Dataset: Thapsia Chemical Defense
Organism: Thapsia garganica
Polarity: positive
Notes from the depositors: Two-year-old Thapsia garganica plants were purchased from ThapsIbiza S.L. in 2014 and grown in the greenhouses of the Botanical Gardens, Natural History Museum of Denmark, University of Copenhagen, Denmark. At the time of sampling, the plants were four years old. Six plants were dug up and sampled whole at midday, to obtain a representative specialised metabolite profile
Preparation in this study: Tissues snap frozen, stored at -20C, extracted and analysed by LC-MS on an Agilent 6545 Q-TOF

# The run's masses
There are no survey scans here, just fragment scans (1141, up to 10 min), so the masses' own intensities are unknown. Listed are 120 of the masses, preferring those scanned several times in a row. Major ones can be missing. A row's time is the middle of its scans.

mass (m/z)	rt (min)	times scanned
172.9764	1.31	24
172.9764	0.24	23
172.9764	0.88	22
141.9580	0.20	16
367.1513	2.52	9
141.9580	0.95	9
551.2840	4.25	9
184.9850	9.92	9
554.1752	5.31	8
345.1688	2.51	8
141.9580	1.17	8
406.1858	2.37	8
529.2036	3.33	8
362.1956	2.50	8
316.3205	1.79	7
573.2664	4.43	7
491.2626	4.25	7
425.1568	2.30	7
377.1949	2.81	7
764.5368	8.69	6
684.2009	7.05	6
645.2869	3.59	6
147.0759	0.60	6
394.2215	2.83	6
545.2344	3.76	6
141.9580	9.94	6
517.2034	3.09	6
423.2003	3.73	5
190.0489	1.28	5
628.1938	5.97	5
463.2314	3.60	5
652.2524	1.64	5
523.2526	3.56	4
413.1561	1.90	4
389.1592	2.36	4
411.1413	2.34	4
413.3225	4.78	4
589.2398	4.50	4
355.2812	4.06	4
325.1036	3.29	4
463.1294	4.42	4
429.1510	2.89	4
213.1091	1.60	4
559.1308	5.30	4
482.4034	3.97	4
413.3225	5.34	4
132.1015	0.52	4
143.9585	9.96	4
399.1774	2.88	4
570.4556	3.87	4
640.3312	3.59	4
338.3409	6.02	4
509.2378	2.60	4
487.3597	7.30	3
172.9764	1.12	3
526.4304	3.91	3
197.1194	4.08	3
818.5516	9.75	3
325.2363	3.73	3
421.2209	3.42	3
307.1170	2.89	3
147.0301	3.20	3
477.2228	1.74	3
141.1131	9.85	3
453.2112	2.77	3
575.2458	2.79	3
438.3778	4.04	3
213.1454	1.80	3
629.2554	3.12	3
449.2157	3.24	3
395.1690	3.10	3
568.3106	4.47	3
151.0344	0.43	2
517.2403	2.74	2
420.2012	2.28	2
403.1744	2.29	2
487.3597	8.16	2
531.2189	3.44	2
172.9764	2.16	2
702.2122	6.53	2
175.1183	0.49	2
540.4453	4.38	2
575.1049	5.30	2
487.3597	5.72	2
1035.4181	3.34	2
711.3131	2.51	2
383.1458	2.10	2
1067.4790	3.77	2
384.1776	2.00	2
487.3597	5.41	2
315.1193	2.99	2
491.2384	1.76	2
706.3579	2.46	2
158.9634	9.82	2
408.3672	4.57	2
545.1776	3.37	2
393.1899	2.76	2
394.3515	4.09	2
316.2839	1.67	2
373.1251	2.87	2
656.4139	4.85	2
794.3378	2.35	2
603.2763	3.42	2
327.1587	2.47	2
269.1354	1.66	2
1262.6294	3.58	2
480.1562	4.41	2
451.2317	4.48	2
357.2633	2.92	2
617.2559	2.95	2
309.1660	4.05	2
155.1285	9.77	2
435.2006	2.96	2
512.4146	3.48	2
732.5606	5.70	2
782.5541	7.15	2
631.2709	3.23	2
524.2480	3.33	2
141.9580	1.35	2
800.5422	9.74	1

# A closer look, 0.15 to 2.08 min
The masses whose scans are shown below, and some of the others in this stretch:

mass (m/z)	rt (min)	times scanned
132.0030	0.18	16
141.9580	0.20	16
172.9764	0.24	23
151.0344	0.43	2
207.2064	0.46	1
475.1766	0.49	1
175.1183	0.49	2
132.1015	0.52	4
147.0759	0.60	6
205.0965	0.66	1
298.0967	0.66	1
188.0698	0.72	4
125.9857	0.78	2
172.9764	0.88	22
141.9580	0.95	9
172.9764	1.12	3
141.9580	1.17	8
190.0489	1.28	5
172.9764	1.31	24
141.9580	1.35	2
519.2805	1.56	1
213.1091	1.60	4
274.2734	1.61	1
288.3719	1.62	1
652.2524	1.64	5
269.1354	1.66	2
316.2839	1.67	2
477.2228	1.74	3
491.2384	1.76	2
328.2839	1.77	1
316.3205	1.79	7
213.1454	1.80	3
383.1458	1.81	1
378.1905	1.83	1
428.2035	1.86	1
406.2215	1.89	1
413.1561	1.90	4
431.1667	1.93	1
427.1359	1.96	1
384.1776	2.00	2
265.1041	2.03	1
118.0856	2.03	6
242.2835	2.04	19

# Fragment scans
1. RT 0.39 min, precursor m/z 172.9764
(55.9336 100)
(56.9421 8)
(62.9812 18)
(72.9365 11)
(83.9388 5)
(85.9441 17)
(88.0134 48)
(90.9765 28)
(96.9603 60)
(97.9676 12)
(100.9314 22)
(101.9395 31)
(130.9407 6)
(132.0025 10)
Reads as inorganic or metal-containing ion. (p = 0.80)

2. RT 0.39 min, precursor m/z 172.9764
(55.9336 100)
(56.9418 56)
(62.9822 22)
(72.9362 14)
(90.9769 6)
Reads as inorganic or metal-containing ion. (p = 0.80)

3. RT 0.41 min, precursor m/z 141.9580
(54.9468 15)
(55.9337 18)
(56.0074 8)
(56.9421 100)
Reads as inorganic or metal-containing ion. (p = 0.80)

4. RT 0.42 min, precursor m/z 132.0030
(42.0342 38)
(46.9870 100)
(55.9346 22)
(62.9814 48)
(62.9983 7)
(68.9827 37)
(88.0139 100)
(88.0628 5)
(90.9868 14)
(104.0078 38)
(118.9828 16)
Reads as salt cluster ion (C3H4NO2Na2+). A better scan would help confirm this. (p = 0.95)

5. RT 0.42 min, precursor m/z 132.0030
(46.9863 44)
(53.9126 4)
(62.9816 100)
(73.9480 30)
Reads as inorganic or metal-containing ion. (p = 0.80)

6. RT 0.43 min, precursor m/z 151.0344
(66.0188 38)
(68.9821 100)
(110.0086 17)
Tentative composition C3H7N2O5+. Another ion of the same compound would help confirm this. Much of the strong signal is not assigned to this ion.

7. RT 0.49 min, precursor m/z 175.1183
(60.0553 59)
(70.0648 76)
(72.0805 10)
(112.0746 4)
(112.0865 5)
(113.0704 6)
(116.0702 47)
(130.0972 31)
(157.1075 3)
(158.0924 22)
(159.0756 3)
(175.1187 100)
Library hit: Arginine; C6H14N4O2; [M+H]+; N=C(N)NCCCC(N)C(=O)O. (Organic acids and derivatives > Carboxylic acids and derivatives).
Fragment ions:
  175.1187 C6H15N4O2+ precursor
  158.0924 C6H12N3O2+ loss of NH3
  157.1075 C6H13N4O+ loss of H2O
  130.0972 C5H12N3O+ loss of CH3NO
  116.0702 C5H10NO2+ from *CCCC(N)C(=O)O
  113.0704 C5H9N2O+ loss of CH6N2O
  112.0865 C5H10N3+ loss of CH5NO2
  72.0805 C4H10N+
  70.0648 C4H8N+

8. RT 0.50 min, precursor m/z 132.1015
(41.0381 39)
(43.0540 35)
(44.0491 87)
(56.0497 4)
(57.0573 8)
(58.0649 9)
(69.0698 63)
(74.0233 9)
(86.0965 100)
[M+H]+ of C6H13NO2; a weak lead is Leucine, CC(C)CC(N)C(=O)O or something close to it. (p = 0.63). Class: Carboxylic acids and derivatives.
Fragment ions:
  86.0965 C5H12N+ loss of CH2O2
  74.0233 C2H4NO2+ loss of C4H10
  69.0698 C5H9+ loss of CH5NO2
  58.0649 C3H8N+ loss of C3H6O2
  56.0497 C3H6N+ loss of C3H8O2
  44.0491 C2H6N+ loss of C4H8O2
  43.0540 C3H7+ loss of C3H7NO2
  41.0381 C3H5+ loss of C3H9NO2

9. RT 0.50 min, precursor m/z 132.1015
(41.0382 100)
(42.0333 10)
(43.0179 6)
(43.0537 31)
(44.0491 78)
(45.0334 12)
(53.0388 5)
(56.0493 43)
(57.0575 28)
Ion C6H14NO2+, likely [M+H]+ of C6H13NO2; structure open. (p = 0.86).
Chance of each structure for C6H13NO2 [M+H]+:
  Leucine, CC(C)CC(N)C(=O)O, p=15%
  Norleucine, CCCCC(N)C(=O)O, p=6%
  none of these, p=79%
Fragment ions:
  56.0493 C3H6N+ loss of C3H8O2
  53.0388 C4H5+
  45.0334 C2H5O+ loss of C4H9NO
  44.0491 C2H6N+ loss of C4H8O2
  43.0537 C3H7+ loss of C3H7NO2
  43.0179 C2H3O+ loss of C4H11NO
  42.0333 C2H4N+ loss of C4H10O2
  41.0382 C3H5+ loss of C3H9NO2

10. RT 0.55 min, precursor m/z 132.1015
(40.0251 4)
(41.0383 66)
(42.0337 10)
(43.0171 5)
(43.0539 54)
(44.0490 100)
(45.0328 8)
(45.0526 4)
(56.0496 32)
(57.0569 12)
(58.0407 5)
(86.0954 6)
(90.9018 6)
Level 3: related to the [M+H]+ ion of N,N-Bis(2-hydroxyethyl)formamide, O=CN(CCO)CCO, with +CH2 -O (-1.9793 Da). Ion C6H14NO2+, neutral C6H13NO2. The formula is firmer than the structure.
Fragment ions:
  56.0496 C3H6N+ loss of C3H8O2
  45.0328 C2H5O+ loss of C4H9NO
  44.0490 C2H6N+ loss of C4H8O2
  43.0539 C3H7+ loss of C3H7NO2
  43.0171 C2H3O+ loss of C4H11NO
  42.0337 C2H4N+ loss of C4H10O2
  41.0383 C3H5+ loss of C3H9NO2

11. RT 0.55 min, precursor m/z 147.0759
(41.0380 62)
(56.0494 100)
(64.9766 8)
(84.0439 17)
[M+H]+ of C5H10N2O3, probably Glutamine, NC(=O)CCC(N)C(=O)O. (p = 0.87). Class: Carboxylic acids and derivatives.
Chance of each structure for C5H10N2O3 [M+H]+:
  Glutamine, NC(=O)CCC(N)C(=O)O, p=87%
  none of these, p=13%
Fragment ions:
  84.0439 C4H6NO+ loss of CH5NO2
  56.0494 C3H6N+ loss of C2H5NO3
  41.0380 C3H5+

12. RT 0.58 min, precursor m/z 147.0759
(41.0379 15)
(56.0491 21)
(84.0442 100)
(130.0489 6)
Level 2: Glutamine | C5H10N2O3 | [M+H]+ | N=C(O)CCC(N)C(=O)O.
Fragment ions:
  130.0489 C5H8NO3+ loss of NH3
  84.0442 C4H6NO+ loss of CH5NO2
  56.0491 C3H6N+ loss of C2H5NO3
  41.0379 C3H5+

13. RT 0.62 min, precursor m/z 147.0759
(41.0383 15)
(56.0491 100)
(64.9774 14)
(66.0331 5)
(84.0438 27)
[M+H]+ of C5H10N2O3, probably Glutamine, NC(=O)CCC(N)C(=O)O. (p = 0.87). Class: Carboxylic acids and derivatives.
Chance of each structure for C5H10N2O3 [M+H]+:
  Glutamine, NC(=O)CCC(N)C(=O)O, p=87%
  none of these, p=13%
Fragment ions:
  84.0438 C4H6NO+ loss of CH5NO2
  66.0331 C4H4N+
  56.0491 C3H6N+ loss of C2H5NO3
  41.0383 C3H5+

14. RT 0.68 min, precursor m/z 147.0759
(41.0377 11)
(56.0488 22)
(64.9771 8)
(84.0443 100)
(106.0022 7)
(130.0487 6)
[M+H]+ of Glutamine (C5H10N2O3); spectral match. N=C(O)CCC(N)C(=O)O No standard was run, so an isomer is possible. Compound class: Organic acids and derivatives / Carboxylic acids and derivatives.
Fragment ions:
  130.0487 C5H8NO3+ loss of NH3
  84.0443 C4H6NO+ loss of CH5NO2
  56.0488 C3H6N+ loss of C2H5NO3
  41.0377 C3H5+

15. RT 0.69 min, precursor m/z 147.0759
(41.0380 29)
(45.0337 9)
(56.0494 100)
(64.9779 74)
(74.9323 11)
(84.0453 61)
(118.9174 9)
The ion is C5H11N2O3+. A better scan would help confirm this.

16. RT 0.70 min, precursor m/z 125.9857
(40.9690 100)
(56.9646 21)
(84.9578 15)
Reads as inorganic or metal-containing ion. (p = 0.80)

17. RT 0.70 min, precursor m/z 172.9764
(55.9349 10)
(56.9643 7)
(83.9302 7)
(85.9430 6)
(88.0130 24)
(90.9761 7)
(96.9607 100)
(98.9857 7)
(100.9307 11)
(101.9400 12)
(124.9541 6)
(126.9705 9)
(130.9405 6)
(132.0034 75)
Reads as inorganic or metal-containing ion. (p = 0.80)

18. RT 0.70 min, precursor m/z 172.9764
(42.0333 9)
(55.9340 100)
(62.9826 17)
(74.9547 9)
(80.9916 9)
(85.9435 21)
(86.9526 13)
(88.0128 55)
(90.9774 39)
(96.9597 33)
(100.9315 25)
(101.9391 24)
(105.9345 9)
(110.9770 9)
Reads as inorganic or metal-containing ion. (p = 0.80)

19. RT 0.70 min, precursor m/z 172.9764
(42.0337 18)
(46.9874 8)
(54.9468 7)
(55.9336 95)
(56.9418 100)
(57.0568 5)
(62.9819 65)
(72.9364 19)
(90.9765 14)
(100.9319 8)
Reads as inorganic or metal-containing ion. (p = 0.80)

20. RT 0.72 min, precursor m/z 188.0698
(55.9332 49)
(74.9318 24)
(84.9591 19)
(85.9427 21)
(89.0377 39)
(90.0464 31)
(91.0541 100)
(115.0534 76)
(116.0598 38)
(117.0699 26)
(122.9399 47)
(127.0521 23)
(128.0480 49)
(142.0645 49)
Tentative composition C11H10NO2+. (p = 0.83).
Fragment ions:
  142.0645 C10H8N+ loss of CH2O2
  128.0480 C9H6N+ loss of C2H4O2
  117.0699 C9H9+ loss of C2HNO2
  115.0534 C9H7+ loss of C2H3NO2
  91.0541 C7H7+ loss of C4H3NO2
  90.0464 C7H6+•
  89.0377 C7H5+ loss of C4H5NO2

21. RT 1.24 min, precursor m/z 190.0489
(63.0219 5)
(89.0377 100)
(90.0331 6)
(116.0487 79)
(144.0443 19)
[M+H]+ of Kynurenic acid (C10H7NO3); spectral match. O=C(O)c1cc(O)c2ccccc2n1. Compound class: Quinolines and derivatives.
Fragment ions:
  144.0443 C9H6NO+ loss of CH2O2
  116.0487 C8H6N+ loss of C2H2O3
  90.0331 C6H4N+
  89.0377 C7H5+
  63.0219 C5H3+

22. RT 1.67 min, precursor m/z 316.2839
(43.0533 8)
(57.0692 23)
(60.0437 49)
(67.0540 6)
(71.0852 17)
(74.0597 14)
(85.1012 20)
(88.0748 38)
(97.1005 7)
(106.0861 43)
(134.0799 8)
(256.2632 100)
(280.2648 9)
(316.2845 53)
The ion is C18H38NO3+. (p = 0.99).
Fragment ions:
  316.2845 C18H38NO3+ precursor
  256.2632 C16H34NO+ loss of C2H4O2
  134.0799 C5H12NO3+
  106.0861 C4H12NO2+
  97.1005 C7H13+
  88.0748 C4H10NO+
  85.1012 C6H13+
  74.0597 C3H8NO+
  71.0852 C5H11+
  67.0540 C5H7+
  60.0437 C2H6NO+
  57.0692 C4H9+
  43.0533 C3H7+

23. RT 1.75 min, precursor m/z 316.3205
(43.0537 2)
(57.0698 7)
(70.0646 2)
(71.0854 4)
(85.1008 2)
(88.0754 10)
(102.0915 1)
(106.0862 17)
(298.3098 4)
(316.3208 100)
The ion is C19H42NO2+. (p = 1.00).
Fragment ions:
  316.3208 C19H42NO2+ precursor
  298.3098 C19H40NO+ loss of H2O
  85.1008 C6H13+
  71.0854 C5H11+
  57.0698 C4H9+
  43.0537 C3H7+

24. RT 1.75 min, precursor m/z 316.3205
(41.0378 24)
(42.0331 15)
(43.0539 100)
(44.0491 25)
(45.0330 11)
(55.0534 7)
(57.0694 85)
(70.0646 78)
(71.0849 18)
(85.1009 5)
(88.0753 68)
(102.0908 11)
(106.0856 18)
Ion C19H42NO2+, likely [M+H]+ of C19H41NO2; structure open. (p = 0.94). Class: Organonitrogen compounds.
Chance of each structure for C19H41NO2 [M+H]+:
  2-[2-hydroxyethyl(pentadecyl)amino]ethanol, CCCCCCCCCCCCCCCN(CCO)CCO, p=44%
  2-[2-hydroxyethyl(13-methyltetradecyl)amino]ethanol, CC(C)CCCCCCCCCCCCN(CCO)CCO, p=4%
  none of these, p=52%
Fragment ions:
  106.0856 C4H12NO2+
  102.0908 C5H12NO+
  88.0753 C4H10NO+
  85.1009 C6H13+
  71.0849 C5H11+
  70.0646 C4H8N+
  57.0694 C4H9+
  55.0534 C4H7+
  45.0330 C2H5O+
  44.0491 C2H6N+
  43.0539 C3H7+
  42.0331 C2H4N+
  41.0378 C3H5+

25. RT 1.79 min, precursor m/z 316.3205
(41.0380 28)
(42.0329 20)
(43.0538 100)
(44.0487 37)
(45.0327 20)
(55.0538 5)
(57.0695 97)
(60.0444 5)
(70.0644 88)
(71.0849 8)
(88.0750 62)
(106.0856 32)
Ion C19H42NO2+, likely [M+H]+ of C19H41NO2; structure open. (p = 0.94). Class: Organonitrogen compounds.
Chance of each structure for C19H41NO2 [M+H]+:
  2-[2-hydroxyethyl(pentadecyl)amino]ethanol, CCCCCCCCCCCCCCCN(CCO)CCO, p=44%
  2-[2-hydroxyethyl(13-methyltetradecyl)amino]ethanol, CC(C)CCCCCCCCCCCCN(CCO)CCO, p=4%
  none of these, p=52%
Fragment ions:
  106.0856 C4H12NO2+
  88.0750 C4H10NO+
  71.0849 C5H11+
  70.0644 C4H8N+
  60.0444 C2H6NO+
  57.0695 C4H9+
  55.0538 C4H7+
  45.0327 C2H5O+
  44.0487 C2H6N+
  43.0538 C3H7+
  42.0329 C2H4N+
  41.0380 C3H5+

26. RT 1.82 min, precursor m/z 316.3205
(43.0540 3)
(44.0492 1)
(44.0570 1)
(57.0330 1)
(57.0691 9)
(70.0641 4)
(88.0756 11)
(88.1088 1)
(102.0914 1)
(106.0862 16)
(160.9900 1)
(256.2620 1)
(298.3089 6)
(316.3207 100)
The ion is C19H42NO2+. (p = 1.00).
Fragment ions:
  316.3207 C19H42NO2+ precursor
  298.3089 C19H40NO+ loss of H2O
  256.2620 C16H34NO+ loss of C3H8O
  57.0691 C4H9+
  57.0330 C3H5O+
  43.0540 C3H7+

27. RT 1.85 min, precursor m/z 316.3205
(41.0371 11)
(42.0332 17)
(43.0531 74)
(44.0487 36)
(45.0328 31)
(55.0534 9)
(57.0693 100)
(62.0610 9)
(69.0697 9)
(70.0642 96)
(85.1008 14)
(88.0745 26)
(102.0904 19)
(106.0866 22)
Ion C19H42NO2+, likely [M+H]+ of C19H41NO2; structure open. (p = 0.92).
Chance of each structure for C19H41NO2 [M+H]+:
  2-[2-hydroxyethyl(pentadecyl)amino]ethanol, CCCCCCCCCCCCCCCN(CCO)CCO, p=44%
  2-[2-hydroxyethyl(13-methyltetradecyl)amino]ethanol, CC(C)CCCCCCCCCCCCN(CCO)CCO, p=4%
  none of these, p=52%
Fragment ions:
  106.0866 C4H12NO2+
  102.0904 C5H12NO+
  88.0745 C4H10NO+
  85.1008 C6H13+
  70.0642 C4H8N+
  69.0697 C5H9+
  62.0610 C2H8NO+
  57.0693 C4H9+
  55.0534 C4H7+
  45.0328 C2H5O+
  44.0487 C2H6N+
  43.0531 C3H7+
  42.0332 C2H4N+

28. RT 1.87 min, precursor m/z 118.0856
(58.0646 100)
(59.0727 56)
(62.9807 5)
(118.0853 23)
The ion is C5H12NO2+. (p = 1.00). Class: Carboxylic acids and derivatives.
Fragment ions:
  118.0853 C5H12NO2+ precursor
  58.0646 C3H8N+ loss of C2H4O2

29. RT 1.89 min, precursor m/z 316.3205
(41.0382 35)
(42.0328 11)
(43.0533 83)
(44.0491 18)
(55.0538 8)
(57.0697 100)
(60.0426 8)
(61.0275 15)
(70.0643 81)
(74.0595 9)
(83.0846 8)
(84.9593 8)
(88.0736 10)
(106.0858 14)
Ion C19H42NO2+, likely [M+H]+ of C19H41NO2; structure open. (p = 0.92). Class: Organonitrogen compounds.
Chance of each structure for C19H41NO2 [M+H]+:
  2-[2-hydroxyethyl(pentadecyl)amino]ethanol, CCCCCCCCCCCCCCCN(CCO)CCO, p=44%
  2-[2-hydroxyethyl(13-methyltetradecyl)amino]ethanol, CC(C)CCCCCCCCCCCCN(CCO)CCO, p=4%
  none of these, p=52%
Fragment ions:
  106.0858 C4H12NO2+
  83.0846 C6H11+
  74.0595 C3H8NO+
  70.0643 C4H8N+
  61.0275 C2H5O2+
  57.0697 C4H9+
  55.0538 C4H7+
  44.0491 C2H6N+
  43.0533 C3H7+
  42.0328 C2H4N+
  41.0382 C3H5+

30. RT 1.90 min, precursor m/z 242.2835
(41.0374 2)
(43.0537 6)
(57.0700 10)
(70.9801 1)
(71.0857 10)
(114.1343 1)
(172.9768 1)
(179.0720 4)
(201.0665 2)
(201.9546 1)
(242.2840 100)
The ion is C16H36N+. (p = 1.00). Class: Organonitrogen compounds.
Fragment ions:
  242.2840 C16H36N+ precursor
  71.0857 C5H11+
  57.0700 C4H9+
  43.0537 C3H7+
  41.0374 C3H5+

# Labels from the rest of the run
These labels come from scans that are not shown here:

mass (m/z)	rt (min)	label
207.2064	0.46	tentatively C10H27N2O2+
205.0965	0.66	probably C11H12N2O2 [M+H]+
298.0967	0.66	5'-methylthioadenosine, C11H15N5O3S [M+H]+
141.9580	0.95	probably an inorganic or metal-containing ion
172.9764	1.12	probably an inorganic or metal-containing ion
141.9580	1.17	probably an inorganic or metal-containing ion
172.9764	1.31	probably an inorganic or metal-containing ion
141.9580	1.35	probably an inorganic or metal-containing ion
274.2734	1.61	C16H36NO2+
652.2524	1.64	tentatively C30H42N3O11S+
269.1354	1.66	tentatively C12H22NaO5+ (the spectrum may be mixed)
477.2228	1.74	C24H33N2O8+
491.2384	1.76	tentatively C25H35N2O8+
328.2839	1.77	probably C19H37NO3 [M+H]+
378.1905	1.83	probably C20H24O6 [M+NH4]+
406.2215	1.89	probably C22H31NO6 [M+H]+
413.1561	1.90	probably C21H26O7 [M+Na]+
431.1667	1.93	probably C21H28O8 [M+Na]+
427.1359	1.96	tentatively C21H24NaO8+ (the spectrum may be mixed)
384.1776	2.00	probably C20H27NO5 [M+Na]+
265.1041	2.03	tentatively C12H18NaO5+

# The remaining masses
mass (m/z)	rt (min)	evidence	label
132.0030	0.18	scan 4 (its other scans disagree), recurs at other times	probably a salt cluster ion (perhaps background, or a peak's tail)
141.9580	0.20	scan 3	probably an inorganic or metal-containing ion
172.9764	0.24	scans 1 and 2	probably an inorganic or metal-containing ion
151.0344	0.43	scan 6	tentatively C3H7N2O5+ (the spectrum may be mixed)
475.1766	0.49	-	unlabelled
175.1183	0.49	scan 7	putatively Arginine, C6H14N4O2 [M+H]+
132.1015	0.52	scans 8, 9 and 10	tentatively Leucine or an isomer, C6H13NO2 [M+H]+
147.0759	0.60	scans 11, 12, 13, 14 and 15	likely Glutamine, C5H10N2O3 [M+H]+
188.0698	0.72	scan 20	tentatively C11H10NO2+
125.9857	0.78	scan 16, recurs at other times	probably an inorganic or metal-containing ion (perhaps background, or a peak's tail)
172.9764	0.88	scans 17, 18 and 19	probably an inorganic or metal-containing ion
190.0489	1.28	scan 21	putatively Kynurenic acid, C10H7NO3 [M+H]+
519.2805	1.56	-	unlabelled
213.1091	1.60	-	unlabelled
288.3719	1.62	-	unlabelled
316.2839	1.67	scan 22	C18H38NO3+
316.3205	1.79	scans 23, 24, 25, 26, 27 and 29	probably C19H41NO2 [M+H]+
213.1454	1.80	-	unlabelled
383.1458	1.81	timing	probably [M+Na]+ of the molecule that gives 378.1905 (C20H24O6)
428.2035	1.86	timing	probably [M+Na]+ of the molecule that gives 406.2215 (C22H31NO6)
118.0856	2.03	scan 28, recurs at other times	C5H12NO2+ (perhaps background, or a peak's tail)
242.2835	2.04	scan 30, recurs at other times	C16H36N+ (perhaps background, or a peak's tail)

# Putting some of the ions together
- At 1.83 min, 2 masses probably come from one molecule, C20H24O6: 378.1905 [M+NH4]+ and 383.1458 [M+Na]+.
- At 1.89 min, 2 masses probably come from one molecule, C22H31NO6: 406.2215 [M+H]+ and 428.2035 [M+Na]+.